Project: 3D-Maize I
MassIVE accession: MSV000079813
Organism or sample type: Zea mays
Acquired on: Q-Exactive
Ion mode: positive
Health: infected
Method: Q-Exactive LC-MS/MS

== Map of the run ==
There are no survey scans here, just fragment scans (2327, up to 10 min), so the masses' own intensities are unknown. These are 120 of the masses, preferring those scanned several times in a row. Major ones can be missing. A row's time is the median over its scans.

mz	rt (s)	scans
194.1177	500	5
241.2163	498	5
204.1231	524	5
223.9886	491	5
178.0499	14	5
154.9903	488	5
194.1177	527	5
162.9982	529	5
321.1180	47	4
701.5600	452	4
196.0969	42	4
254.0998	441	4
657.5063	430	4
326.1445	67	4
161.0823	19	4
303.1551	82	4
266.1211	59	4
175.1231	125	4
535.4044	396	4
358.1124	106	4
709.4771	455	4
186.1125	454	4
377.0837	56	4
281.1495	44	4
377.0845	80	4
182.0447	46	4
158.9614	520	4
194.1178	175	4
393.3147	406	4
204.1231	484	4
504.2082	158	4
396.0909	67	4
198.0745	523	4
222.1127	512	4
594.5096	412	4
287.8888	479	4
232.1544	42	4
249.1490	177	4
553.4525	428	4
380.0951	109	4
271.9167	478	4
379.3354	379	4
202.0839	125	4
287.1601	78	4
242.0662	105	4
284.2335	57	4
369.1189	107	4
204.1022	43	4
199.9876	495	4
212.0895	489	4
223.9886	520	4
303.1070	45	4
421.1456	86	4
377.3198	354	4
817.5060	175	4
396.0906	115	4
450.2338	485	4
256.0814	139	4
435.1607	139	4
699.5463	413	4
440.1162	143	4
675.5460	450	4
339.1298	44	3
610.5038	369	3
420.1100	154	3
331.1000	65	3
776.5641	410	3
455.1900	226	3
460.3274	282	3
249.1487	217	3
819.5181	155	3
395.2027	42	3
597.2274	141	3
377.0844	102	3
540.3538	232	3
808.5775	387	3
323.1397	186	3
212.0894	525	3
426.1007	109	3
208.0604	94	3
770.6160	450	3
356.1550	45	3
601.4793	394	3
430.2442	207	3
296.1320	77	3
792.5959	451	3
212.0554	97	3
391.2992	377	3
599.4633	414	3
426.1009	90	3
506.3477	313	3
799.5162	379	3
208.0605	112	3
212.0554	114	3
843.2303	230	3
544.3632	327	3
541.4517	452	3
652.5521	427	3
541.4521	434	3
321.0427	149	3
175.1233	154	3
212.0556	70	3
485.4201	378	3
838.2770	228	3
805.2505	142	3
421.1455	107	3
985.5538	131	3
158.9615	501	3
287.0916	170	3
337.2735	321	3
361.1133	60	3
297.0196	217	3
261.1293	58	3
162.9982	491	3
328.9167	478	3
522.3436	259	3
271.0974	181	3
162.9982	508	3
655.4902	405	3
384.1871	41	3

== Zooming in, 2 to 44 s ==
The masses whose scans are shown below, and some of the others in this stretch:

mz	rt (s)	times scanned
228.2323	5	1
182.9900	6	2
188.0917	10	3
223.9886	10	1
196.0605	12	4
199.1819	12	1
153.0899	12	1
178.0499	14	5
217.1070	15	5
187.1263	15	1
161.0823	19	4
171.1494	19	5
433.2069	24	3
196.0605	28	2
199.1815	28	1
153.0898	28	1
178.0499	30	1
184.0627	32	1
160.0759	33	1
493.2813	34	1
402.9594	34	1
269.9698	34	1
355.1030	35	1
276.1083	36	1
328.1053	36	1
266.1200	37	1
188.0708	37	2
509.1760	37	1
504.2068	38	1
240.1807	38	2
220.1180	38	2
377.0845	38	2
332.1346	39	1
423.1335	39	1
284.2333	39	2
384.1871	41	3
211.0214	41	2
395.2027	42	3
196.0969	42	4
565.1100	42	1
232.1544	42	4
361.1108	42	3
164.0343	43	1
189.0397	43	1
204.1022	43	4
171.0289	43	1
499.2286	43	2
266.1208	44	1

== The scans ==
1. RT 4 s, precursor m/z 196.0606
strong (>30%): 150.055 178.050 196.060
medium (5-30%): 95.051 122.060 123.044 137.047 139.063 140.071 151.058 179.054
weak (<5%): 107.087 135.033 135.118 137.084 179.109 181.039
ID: C9H10NO4+; most likely C9H9NO4 as [M+H]+. No structure assigned. Confidence 0.92.
Annotated peaks: 196.060: precursor | 178.050: C9H8NO3+ (loss of H2O) | 150.055: C8H8NO2+ (loss of CH2O2) | 140.071: C7H10NO2+ (loss of C2O2) | 123.044: C7H7O2+ (loss of C2H3NO2) | 122.060: C7H8NO+ (loss of C2H2O3)
Possible structures for C9H9NO4 [M+H]+ (probability): 2-Hydroxy-7-methoxy-2H-1,4-benzoxazin-3(4H)-one, COc1ccc2c(c1)OC(O)C(=O)N2, p=0.37 | something else, p=0.63

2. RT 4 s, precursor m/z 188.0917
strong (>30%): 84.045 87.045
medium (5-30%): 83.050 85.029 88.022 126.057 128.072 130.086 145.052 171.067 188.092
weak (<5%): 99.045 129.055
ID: The ion is C8H14NO4+. Confidence 0.98.
Annotated peaks: 188.092: precursor | 130.086: C6H12NO2+ (loss of C2H2O2) | 87.045: C4H7O2+ (loss of C4H7NO2) | 85.029: C4H5O2+ (loss of C4H9NO2) | 84.045: C4H6NO+ (loss of C4H8O3) | 83.050: C5H7O+ (loss of C3H7NO3)

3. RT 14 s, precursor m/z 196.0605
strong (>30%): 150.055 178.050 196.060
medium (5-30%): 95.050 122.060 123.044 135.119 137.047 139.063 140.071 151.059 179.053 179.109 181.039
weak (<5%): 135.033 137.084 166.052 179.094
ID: C9H10NO4+; most likely C9H9NO4 as [M+H]+. No structure assigned. Confidence 0.92.
Annotated peaks: 196.060: precursor | 178.050: C9H8NO3+ (loss of H2O) | 150.055: C8H8NO2+ (loss of CH2O2) | 140.071: C7H10NO2+ (loss of C2O2) | 137.047: C7H7NO2+• | 123.044: C7H7O2+ (loss of C2H3NO2) | 122.060: C7H8NO+ (loss of C2H2O3) | 95.050: C6H7O+ (loss of C3H3NO3)
Possible structures for C9H9NO4 [M+H]+ (probability): 2-Hydroxy-7-methoxy-2H-1,4-benzoxazin-3(4H)-one, COc1ccc2c(c1)OC(O)C(=O)N2, p=0.37 | something else, p=0.63

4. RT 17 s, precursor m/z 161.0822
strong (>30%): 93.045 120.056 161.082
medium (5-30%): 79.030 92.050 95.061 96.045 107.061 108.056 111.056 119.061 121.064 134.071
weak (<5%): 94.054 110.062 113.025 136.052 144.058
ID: The ion is C8H9N4+. Confidence 1.00.
Annotated peaks: 161.082: precursor | 134.071: C7H8N3+ (loss of HCN) | 121.064: C6H7N3+• | 120.056: C6H6N3+ (loss of C2H3N) | 119.061: C7H7N2+ (loss of CH2N2) | 108.056: C5H6N3+ (loss of C3H3N) | 107.061: C6H7N2+ (loss of C2H2N2) | 95.061: C5H7N2+ (loss of C3H2N2) | 93.045: C5H5N2+ (loss of C3H4N2) | 92.050: C6H6N+ (loss of C2H3N3) | 79.030: C4H3N2+ (loss of C4H6N2)

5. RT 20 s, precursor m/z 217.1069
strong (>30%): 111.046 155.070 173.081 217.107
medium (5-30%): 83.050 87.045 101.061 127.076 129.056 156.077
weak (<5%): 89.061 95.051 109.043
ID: Ion formula probably C9H14N4NaO+. This scan alone may not settle the call.

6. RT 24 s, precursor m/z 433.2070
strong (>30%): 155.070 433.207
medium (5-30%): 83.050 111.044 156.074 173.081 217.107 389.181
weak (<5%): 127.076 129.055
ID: [M+H]+ of C20H32O10; best candidate, uncertain: 1,4,7,14,17,20-hexaoxacyclohexacosane-8,13,21,26-tetrone, O=C1CCCCC(=O)OCCOCCOC(=O)CCCCC(=O)OCCOCCO1. Confidence 0.67. Class: Carboxylic acids and derivatives.
Annotated peaks: 433.207: precursor | 389.181: C18H29O9+ (loss of C2H4O) | 217.107: C10H17O5+ | 173.081: C8H13O4+ | 155.070: C8H11O3+ | 129.055: C6H9O3+ | 111.044: C6H7O2+ | 83.050: C5H7O+
Possible structures for C20H32O10 [M+H]+ (probability): 1,4,7,14,17,20-hexaoxacyclohexacosane-8,13,21,26-tetrone, O=C1CCCCC(=O)OCCOCCOC(=O)CCCCC(=O)OCCOCCO1, p=0.67 | something else, p=0.33

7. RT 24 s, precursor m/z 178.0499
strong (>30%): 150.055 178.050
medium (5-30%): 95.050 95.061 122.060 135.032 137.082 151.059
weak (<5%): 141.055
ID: Ion formula probably C9H8NO3+. Confidence 0.89.
Annotated peaks: 178.050: precursor | 150.055: C8H8NO2+ (loss of CO) | 122.060: C7H8NO+ (loss of C2O2) | 95.050: C6H7O+ (loss of C3HNO2)
Possible structures (probability): 5-Methoxyisatin, COc1ccc2c(c1)C(=O)C(=O)N2 as [M+H]+, p=0.09 | 2-Hydroxy-7-methoxy-2H-1,4-benzoxazin-3(4H)-one, COc1ccc2c(c1)OC(O)C(=O)N2 as [M+H-H2O]+, p=0.09 | something else, p=0.82

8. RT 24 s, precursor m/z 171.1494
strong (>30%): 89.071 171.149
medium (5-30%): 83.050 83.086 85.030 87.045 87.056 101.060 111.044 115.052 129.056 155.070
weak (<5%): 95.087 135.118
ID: Ion formula probably C9H19N2O+. Confidence 0.69.
Annotated peaks: 171.149: precursor | 89.071: C3H9N2O+ (loss of C6H10) | 87.056: C3H7N2O+ (loss of C6H12) | 83.086: C6H11+ (loss of C3H8N2O) | 83.050: C5H7O+ (loss of C4H12N2)
Possible structures for C9H18N2O [M+H]+ (probability): 2-amino-N-cyclohexylpropanamide, CC(N)C(=O)NC1CCCCC1, p=0.08 | 3-Cyclohexyl-1,1-dimethylurea, CN(C)C(=O)NC1CCCCC1, p=0.06 | something else, p=0.86

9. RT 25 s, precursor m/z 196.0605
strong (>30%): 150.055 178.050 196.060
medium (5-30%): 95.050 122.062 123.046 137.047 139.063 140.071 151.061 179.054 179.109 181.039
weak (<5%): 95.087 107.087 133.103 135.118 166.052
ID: C9H10NO4+; most likely C9H9NO4 as [M+H]+. No structure assigned. This scan alone may not settle the call. Confidence 0.86.
Annotated peaks: 196.060: precursor | 178.050: C9H8NO3+ (loss of H2O) | 150.055: C8H8NO2+ (loss of CH2O2) | 140.071: C7H10NO2+ (loss of C2O2) | 137.047: C7H7NO2+•
Possible structures for C9H9NO4 [M+H]+ (probability): 2-Hydroxy-7-methoxy-2H-1,4-benzoxazin-3(4H)-one, COc1ccc2c(c1)OC(O)C(=O)N2, p=0.34 | something else, p=0.66

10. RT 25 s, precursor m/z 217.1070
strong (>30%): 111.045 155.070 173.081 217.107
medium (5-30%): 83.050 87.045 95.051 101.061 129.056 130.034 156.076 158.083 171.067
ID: Ion formula probably C9H14N4NaO+. This scan alone may not settle the call.

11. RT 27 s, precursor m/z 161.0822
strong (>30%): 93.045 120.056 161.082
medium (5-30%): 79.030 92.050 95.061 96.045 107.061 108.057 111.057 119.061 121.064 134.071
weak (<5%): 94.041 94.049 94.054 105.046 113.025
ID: The ion is C8H9N4+. Confidence 1.00.
Annotated peaks: 161.082: precursor | 134.071: C7H8N3+ (loss of HCN) | 121.064: C6H7N3+• | 120.056: C6H6N3+ (loss of C2H3N) | 119.061: C7H7N2+ (loss of CH2N2) | 107.061: C6H7N2+ (loss of C2H2N2) | 95.061: C5H7N2+ (loss of C3H2N2) | 93.045: C5H5N2+ (loss of C3H4N2) | 92.050: C6H6N+ (loss of C2H3N3) | 79.030: C4H3N2+ (loss of C4H6N2)

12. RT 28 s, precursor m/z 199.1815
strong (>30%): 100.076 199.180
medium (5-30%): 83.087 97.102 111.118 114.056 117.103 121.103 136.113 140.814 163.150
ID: Ion formula probably C11H23N2O+. Confidence 0.64.
Annotated peaks: 199.180: precursor | 117.103: C5H13N2O+ (loss of C6H10) | 111.118: C8H15+ (loss of C3H8N2O) | 100.076: C5H10NO+ (loss of C6H13N) | 97.102: C7H13+ (loss of C4H10N2O)

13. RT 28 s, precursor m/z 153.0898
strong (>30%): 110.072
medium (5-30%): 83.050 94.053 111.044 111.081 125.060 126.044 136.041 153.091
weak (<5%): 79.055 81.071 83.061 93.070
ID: C9H13O2+; most likely C9H12O2 as [M+H]+. No structure assigned.

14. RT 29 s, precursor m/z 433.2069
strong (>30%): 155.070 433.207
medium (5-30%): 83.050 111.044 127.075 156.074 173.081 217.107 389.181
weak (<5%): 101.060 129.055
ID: [M+H]+ of C20H32O10; best candidate, uncertain: 1,4,7,14,17,20-hexaoxacyclohexacosane-8,13,21,26-tetrone, O=C1CCCCC(=O)OCCOCCOC(=O)CCCCC(=O)OCCOCCO1. Confidence 0.67. Class: Carboxylic acids and derivatives.
Annotated peaks: 433.207: precursor | 389.181: C18H29O9+ (loss of C2H4O) | 217.107: C10H17O5+ | 173.081: C8H13O4+ | 155.070: C8H11O3+ | 127.075: C7H11O2+ | 111.044: C6H7O2+ | 83.050: C5H7O+
Possible structures for C20H32O10 [M+H]+ (probability): 1,4,7,14,17,20-hexaoxacyclohexacosane-8,13,21,26-tetrone, O=C1CCCCC(=O)OCCOCCOC(=O)CCCCC(=O)OCCOCCO1, p=0.67 | something else, p=0.33

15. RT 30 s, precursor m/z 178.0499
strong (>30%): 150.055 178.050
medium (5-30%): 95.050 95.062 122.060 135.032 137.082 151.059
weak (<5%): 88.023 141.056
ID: Ion formula probably C9H8NO3+. Confidence 0.89.
Annotated peaks: 178.050: precursor | 150.055: C8H8NO2+ (loss of CO) | 122.060: C7H8NO+ (loss of C2O2) | 95.050: C6H7O+ (loss of C3HNO2)
Possible structures (probability): 5-Methoxyisatin, COc1ccc2c(c1)C(=O)C(=O)N2 as [M+H]+, p=0.05 | 2-Hydroxy-7-methoxy-2H-1,4-benzoxazin-3(4H)-one, COc1ccc2c(c1)OC(O)C(=O)N2 as [M+H-H2O]+, p=0.05 | something else, p=0.90

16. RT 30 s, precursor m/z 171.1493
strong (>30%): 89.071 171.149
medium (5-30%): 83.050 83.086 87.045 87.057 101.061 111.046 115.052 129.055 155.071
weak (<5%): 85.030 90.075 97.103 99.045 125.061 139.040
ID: C9H19N2O+; most likely C9H18N2O as [M+H]+. No structure assigned. Confidence 0.85.
Annotated peaks: 171.149: precursor | 89.071: C3H9N2O+ (loss of C6H10) | 83.086: C6H11+ (loss of C3H8N2O) | 83.050: C5H7O+ (loss of C4H12N2)
Possible structures for C9H18N2O [M+H]+ (probability): 3-Cyclohexyl-1,1-dimethylurea, CN(C)C(=O)NC1CCCCC1, p=0.24 | 1-Cyclohexyl-3-ethylurea, CCNC(=O)NC1CCCCC1, p=0.05 | something else, p=0.71

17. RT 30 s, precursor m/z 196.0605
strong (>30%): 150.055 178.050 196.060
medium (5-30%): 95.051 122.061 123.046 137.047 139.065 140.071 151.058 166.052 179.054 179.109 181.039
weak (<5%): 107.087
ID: C9H10NO4+; most likely C9H9NO4 as [M+H]+. No structure assigned. This scan alone may not settle the call. Confidence 0.86.
Annotated peaks: 196.060: precursor | 178.050: C9H8NO3+ (loss of H2O) | 150.055: C8H8NO2+ (loss of CH2O2) | 140.071: C7H10NO2+ (loss of C2O2) | 137.047: C7H7NO2+•
Possible structures for C9H9NO4 [M+H]+ (probability): 2-Hydroxy-7-methoxy-2H-1,4-benzoxazin-3(4H)-one, COc1ccc2c(c1)OC(O)C(=O)N2, p=0.34 | something else, p=0.66

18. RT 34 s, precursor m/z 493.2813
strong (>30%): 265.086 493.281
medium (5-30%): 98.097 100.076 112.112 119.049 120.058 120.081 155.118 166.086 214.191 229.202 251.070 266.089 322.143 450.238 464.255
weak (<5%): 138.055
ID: Tentatively O=C1C2c3cc(ccc3OC2c2ccc(O)cc2)C2CC(O)=NCCCN1CCCCNCCCN2 or a related isomer (C28H36N4O4, [M+H]+). Confidence 0.51.
Annotated peaks: 493.281: precursor | 464.255: C27H34N3O4+ (loss of CH3N) | 322.143: C18H18N4O2+• | 265.086: C17H13O3+ | 251.070: C16H11O3+ | 229.202: C11H25N4O+ | 214.191: C11H24N3O+ | 166.086: C9H12NO2+ | 155.118: C8H15N2O+ | 138.055: C7H8NO2+ | 120.081: C8H10N+ | 120.058: C8H8O+• | 119.049: C8H7O+ | 112.112: C7H14N+ | 100.076: C5H10NO+ | 98.097: C6H12N+
Possible structures for C28H36N4O4 [M+H]+ (probability): O=C1C2c3cc(ccc3OC2c2ccc(O)cc2)C2CC(O)=NCCCN1CCCCNCCCN2, p=0.35 | O=C1CC2NCCCNCCCCN(CCCN1)C(=O)C=Cc1ccc(O)c(c1)Oc1ccc2cc1, p=0.12 | O=C1CC2NCCCNCCCCN(CCCN1)C(=O)C1c3c(cccc32)OC1c1ccc(O)cc1, p=0.11 | O=C1CC2NCCCCNCCCN(CCCN1)C(=O)C1c3cc2ccc3OC1c1ccc(O)cc1, p=0.06 | something else, p=0.36

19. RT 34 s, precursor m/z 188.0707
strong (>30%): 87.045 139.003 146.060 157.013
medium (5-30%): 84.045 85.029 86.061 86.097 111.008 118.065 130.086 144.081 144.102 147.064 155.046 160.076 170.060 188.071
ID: Ion formula probably C11H10NO2+. Possibly formed in the source.

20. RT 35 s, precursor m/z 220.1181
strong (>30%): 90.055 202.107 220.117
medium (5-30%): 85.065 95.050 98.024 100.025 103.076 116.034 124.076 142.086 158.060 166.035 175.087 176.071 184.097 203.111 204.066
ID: Level 3: C9H17NO5 | [M+H]+ | pantothenic acid or isomer | CC(C)(CO)C(O)C(=O)NCCC(=O)O.
Annotated peaks: 220.117: precursor | 202.107: C9H16NO4+ (loss of H2O) | 184.097: C9H14NO3+ (loss of 2 H2O) | 142.086: C7H12NO2+ (loss of C2H6O3) | 124.076: C7H10NO+ | 116.034: C4H6NO3+ (loss of C5H12O2) | 103.076: C5H11O2+ (loss of C4H7NO3) | 98.024: C4H4NO2+ | 95.050: C6H7O+ | 90.055: C3H8NO2+ (loss of C6H10O3) | 85.065: C5H9O+ (loss of C4H9NO4)

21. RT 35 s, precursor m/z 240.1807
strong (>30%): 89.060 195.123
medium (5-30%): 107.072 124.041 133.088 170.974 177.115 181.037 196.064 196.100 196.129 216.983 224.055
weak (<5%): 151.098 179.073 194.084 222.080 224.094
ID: Ion formula probably C10H26NO5+. Confidence 0.53.
Annotated peaks: 195.123: C8H19O5+ (loss of C2H7N) | 89.060: C4H9O2+

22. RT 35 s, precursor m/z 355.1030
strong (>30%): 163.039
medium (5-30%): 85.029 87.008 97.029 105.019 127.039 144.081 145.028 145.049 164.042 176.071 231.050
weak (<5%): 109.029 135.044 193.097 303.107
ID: Tentatively Chlorogenic Acid, O=C(C=Cc1ccc(O)c(O)c1)OC1CC(O)(C(=O)O)CC(O)C1O or a related isomer (C16H18O9, [M+H]+). Confidence 0.65. Class: Cinnamic acids and derivatives.
Annotated peaks: 231.050: C9H11O7+ (loss of C7H8O2) | 163.039: C9H7O3+ (loss of C7H12O6) | 145.049: C6H9O4+ | 145.028: C9H5O2+ | 127.039: C6H7O3+ | 109.029: C6H5O2+ | 105.019: C3H5O4+ | 97.029: C5H5O2+ | 87.008: C3H3O3+ | 85.029: C4H5O2+
Possible structures for C16H18O9 [M+H]+ (probability): Chlorogenic Acid, O=C(C=Cc1ccc(O)c(O)c1)OC1CC(O)(C(=O)O)CC(O)C1O, p=0.43 | 1-Caffeoylquinic acid, O=C(C=Cc1ccc(O)c(O)c1)OC1(C(=O)O)CC(O)C(O)C(O)C1, p=0.22 | Cryptochlorogenic acid, O=C(C=Cc1ccc(O)c(O)c1)OC1C(O)CC(O)(C(=O)O)CC1O, p=0.09 | O=C(C=Cc1ccc(O)c(O)c1)C1C(O)C(O)C(O)CC1(O)C(=O)O, p=0.04 | O=COC1(O)CC(O)C(O)C(OC(=O)C=Cc2ccc(O)c(O)c2)C1, p=0.04 | something else, p=0.18

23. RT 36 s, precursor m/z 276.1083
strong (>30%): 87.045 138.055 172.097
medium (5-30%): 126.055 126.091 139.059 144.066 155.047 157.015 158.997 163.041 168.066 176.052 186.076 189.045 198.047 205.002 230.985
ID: The ion is C11H18NO7+. Confidence 0.97.
Annotated peaks: 186.076: C8H12NO4+ (loss of C3H6O3) | 172.097: C8H14NO3+ (loss of C3H4O4) | 168.066: C8H10NO3+ (loss of C3H8O4) | 144.066: C6H10NO3+ (loss of C5H8O4) | 138.055: C7H8NO2+ (loss of C4H10O5) | 126.091: C7H12NO+ (loss of C4H6O6) | 126.055: C6H8NO2+ (loss of C5H10O5) | 87.045: C4H7O2+ (loss of C7H11NO5)

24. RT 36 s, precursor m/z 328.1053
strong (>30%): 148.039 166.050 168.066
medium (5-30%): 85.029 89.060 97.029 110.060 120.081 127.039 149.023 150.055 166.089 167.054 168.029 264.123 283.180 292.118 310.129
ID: Fragments with one fitting formula: 127.039 C6H7O3+, 120.081 C8H10N+, 110.060 C6H8NO+, 97.029 C5H5O2+, 89.060 C4H9O2+, 85.029 C4H5O2+. Tentative formulas, best first: C14H19ClN3O4+ 0.13.

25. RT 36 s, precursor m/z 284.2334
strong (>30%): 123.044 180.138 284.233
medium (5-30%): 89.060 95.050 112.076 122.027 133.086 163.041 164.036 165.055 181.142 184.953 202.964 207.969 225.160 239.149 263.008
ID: Losses from the precursor: C3H9N to 225.160. Fragments with one fitting formula: 112.076 C6H10NO+, 95.050 C6H7O+, 89.060 C4H9O2+. Possible markers: 89.060 (polyethylene glycol unit).

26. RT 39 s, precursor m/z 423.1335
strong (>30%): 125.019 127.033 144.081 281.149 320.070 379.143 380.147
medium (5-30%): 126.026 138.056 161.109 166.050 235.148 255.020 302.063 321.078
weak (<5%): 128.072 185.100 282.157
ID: Losses from the precursor: CO2 to 379.143. Fragments with one fitting formula: 144.081 C10H10N+.

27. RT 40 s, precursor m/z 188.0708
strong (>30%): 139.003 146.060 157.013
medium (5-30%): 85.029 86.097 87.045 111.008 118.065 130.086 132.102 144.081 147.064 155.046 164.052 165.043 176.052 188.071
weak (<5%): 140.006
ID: Ion formula probably C11H10NO2+. Possibly formed in the source. Much of the strong signal is not assigned to this ion.

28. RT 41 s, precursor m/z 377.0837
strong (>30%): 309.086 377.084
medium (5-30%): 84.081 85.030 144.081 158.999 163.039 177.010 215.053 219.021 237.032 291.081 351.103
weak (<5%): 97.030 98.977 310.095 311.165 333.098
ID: Comes out with scan 22, and the two masses fit one molecule, C16H18O9, as [M+H]+ there and [M+Na]+ here. Without that clue: Fragments with one fitting formula: 144.081 C10H10N+, 84.081 C5H10N+. Possible markers: 84.081 (lysine or pipecolate immonium).

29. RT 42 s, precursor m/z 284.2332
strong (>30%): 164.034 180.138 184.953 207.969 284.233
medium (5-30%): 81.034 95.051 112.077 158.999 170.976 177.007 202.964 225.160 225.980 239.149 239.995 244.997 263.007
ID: Losses from the precursor: C3H9N to 225.160. Fragments with one fitting formula: 81.034 C5H5O+.

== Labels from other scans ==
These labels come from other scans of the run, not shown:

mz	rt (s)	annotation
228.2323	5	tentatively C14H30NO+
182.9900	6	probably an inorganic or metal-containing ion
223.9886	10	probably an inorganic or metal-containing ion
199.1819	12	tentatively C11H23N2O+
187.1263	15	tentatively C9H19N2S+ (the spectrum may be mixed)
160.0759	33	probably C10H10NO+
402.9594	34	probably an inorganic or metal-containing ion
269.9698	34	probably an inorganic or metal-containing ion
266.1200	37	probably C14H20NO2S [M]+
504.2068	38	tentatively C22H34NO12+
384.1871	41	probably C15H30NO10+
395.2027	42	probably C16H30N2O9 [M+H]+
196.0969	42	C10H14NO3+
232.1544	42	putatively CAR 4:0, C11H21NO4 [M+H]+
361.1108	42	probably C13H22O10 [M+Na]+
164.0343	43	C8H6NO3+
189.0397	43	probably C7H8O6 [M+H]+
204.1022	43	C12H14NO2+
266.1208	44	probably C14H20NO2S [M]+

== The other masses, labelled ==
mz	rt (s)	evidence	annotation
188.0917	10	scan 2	C8H14NO4+
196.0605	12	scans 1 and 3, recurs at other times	probably C9H9NO4 [M+H]+ (perhaps background, or a peak's tail)
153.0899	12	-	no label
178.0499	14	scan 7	tentatively C9H8NO3+
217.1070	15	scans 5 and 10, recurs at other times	tentatively C9H14N4NaO+ (perhaps background, or a peak's tail)
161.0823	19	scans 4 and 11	C8H9N4+
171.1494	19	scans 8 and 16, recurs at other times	probably C9H18N2O [M+H]+ (perhaps background, or a peak's tail)
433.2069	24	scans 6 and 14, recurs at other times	tentatively 1,4,7,14,17,20-hexaoxacyclohexacosane-8,13,21,26-tetrone, C20H32O10 [M+H]+, usually a lab contaminant (perhaps background, or a peak's tail)
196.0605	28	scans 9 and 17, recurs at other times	probably C9H9NO4 [M+H]+ (perhaps background, or a peak's tail)
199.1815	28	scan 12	tentatively C11H23N2O+
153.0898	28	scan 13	probably C9H12O2 [M+H]+
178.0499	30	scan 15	tentatively C9H8NO3+
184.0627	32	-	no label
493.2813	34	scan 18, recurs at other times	tentatively O=C1C2c3cc(ccc3OC2c2ccc(O)cc2)C2CC(O)=NCCCN1CCCCNCCCN2 or an isomer, C28H36N4O4 [M+H]+ (perhaps background, or a peak's tail)
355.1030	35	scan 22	tentatively Chlorogenic Acid or an isomer, C16H18O9 [M+H]+
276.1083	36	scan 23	C11H18NO7+
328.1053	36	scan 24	no label
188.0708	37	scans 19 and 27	tentatively C11H10NO2+
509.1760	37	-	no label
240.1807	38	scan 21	tentatively C10H26NO5+
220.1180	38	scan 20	tentatively pantothenic acid or an isomer, C9H17NO5 [M+H]+
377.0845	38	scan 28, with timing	probably [M+Na]+ of the molecule that gives 355.1030 (tentatively Chlorogenic Acid or an isomer)
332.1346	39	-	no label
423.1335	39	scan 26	no label
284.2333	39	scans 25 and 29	no label
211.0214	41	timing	probably [M+Na]+ of the molecule that gives 189.0397 (C7H8O6)
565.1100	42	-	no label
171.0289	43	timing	probably [M+H-H2O]+ of the molecule that gives 189.0397 (C7H8O6)
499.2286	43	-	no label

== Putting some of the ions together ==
- At 35 s, 2 masses probably come from one molecule, tentatively Chlorogenic Acid or an isomer (C16H18O9): 355.1030 [M+H]+ and 377.0845 [M+Na]+.
- At 43 s, 3 masses probably come from one molecule, C7H8O6: 189.0397 [M+H]+, 211.0214 [M+Na]+ and 171.0289 [M+H-H2O]+.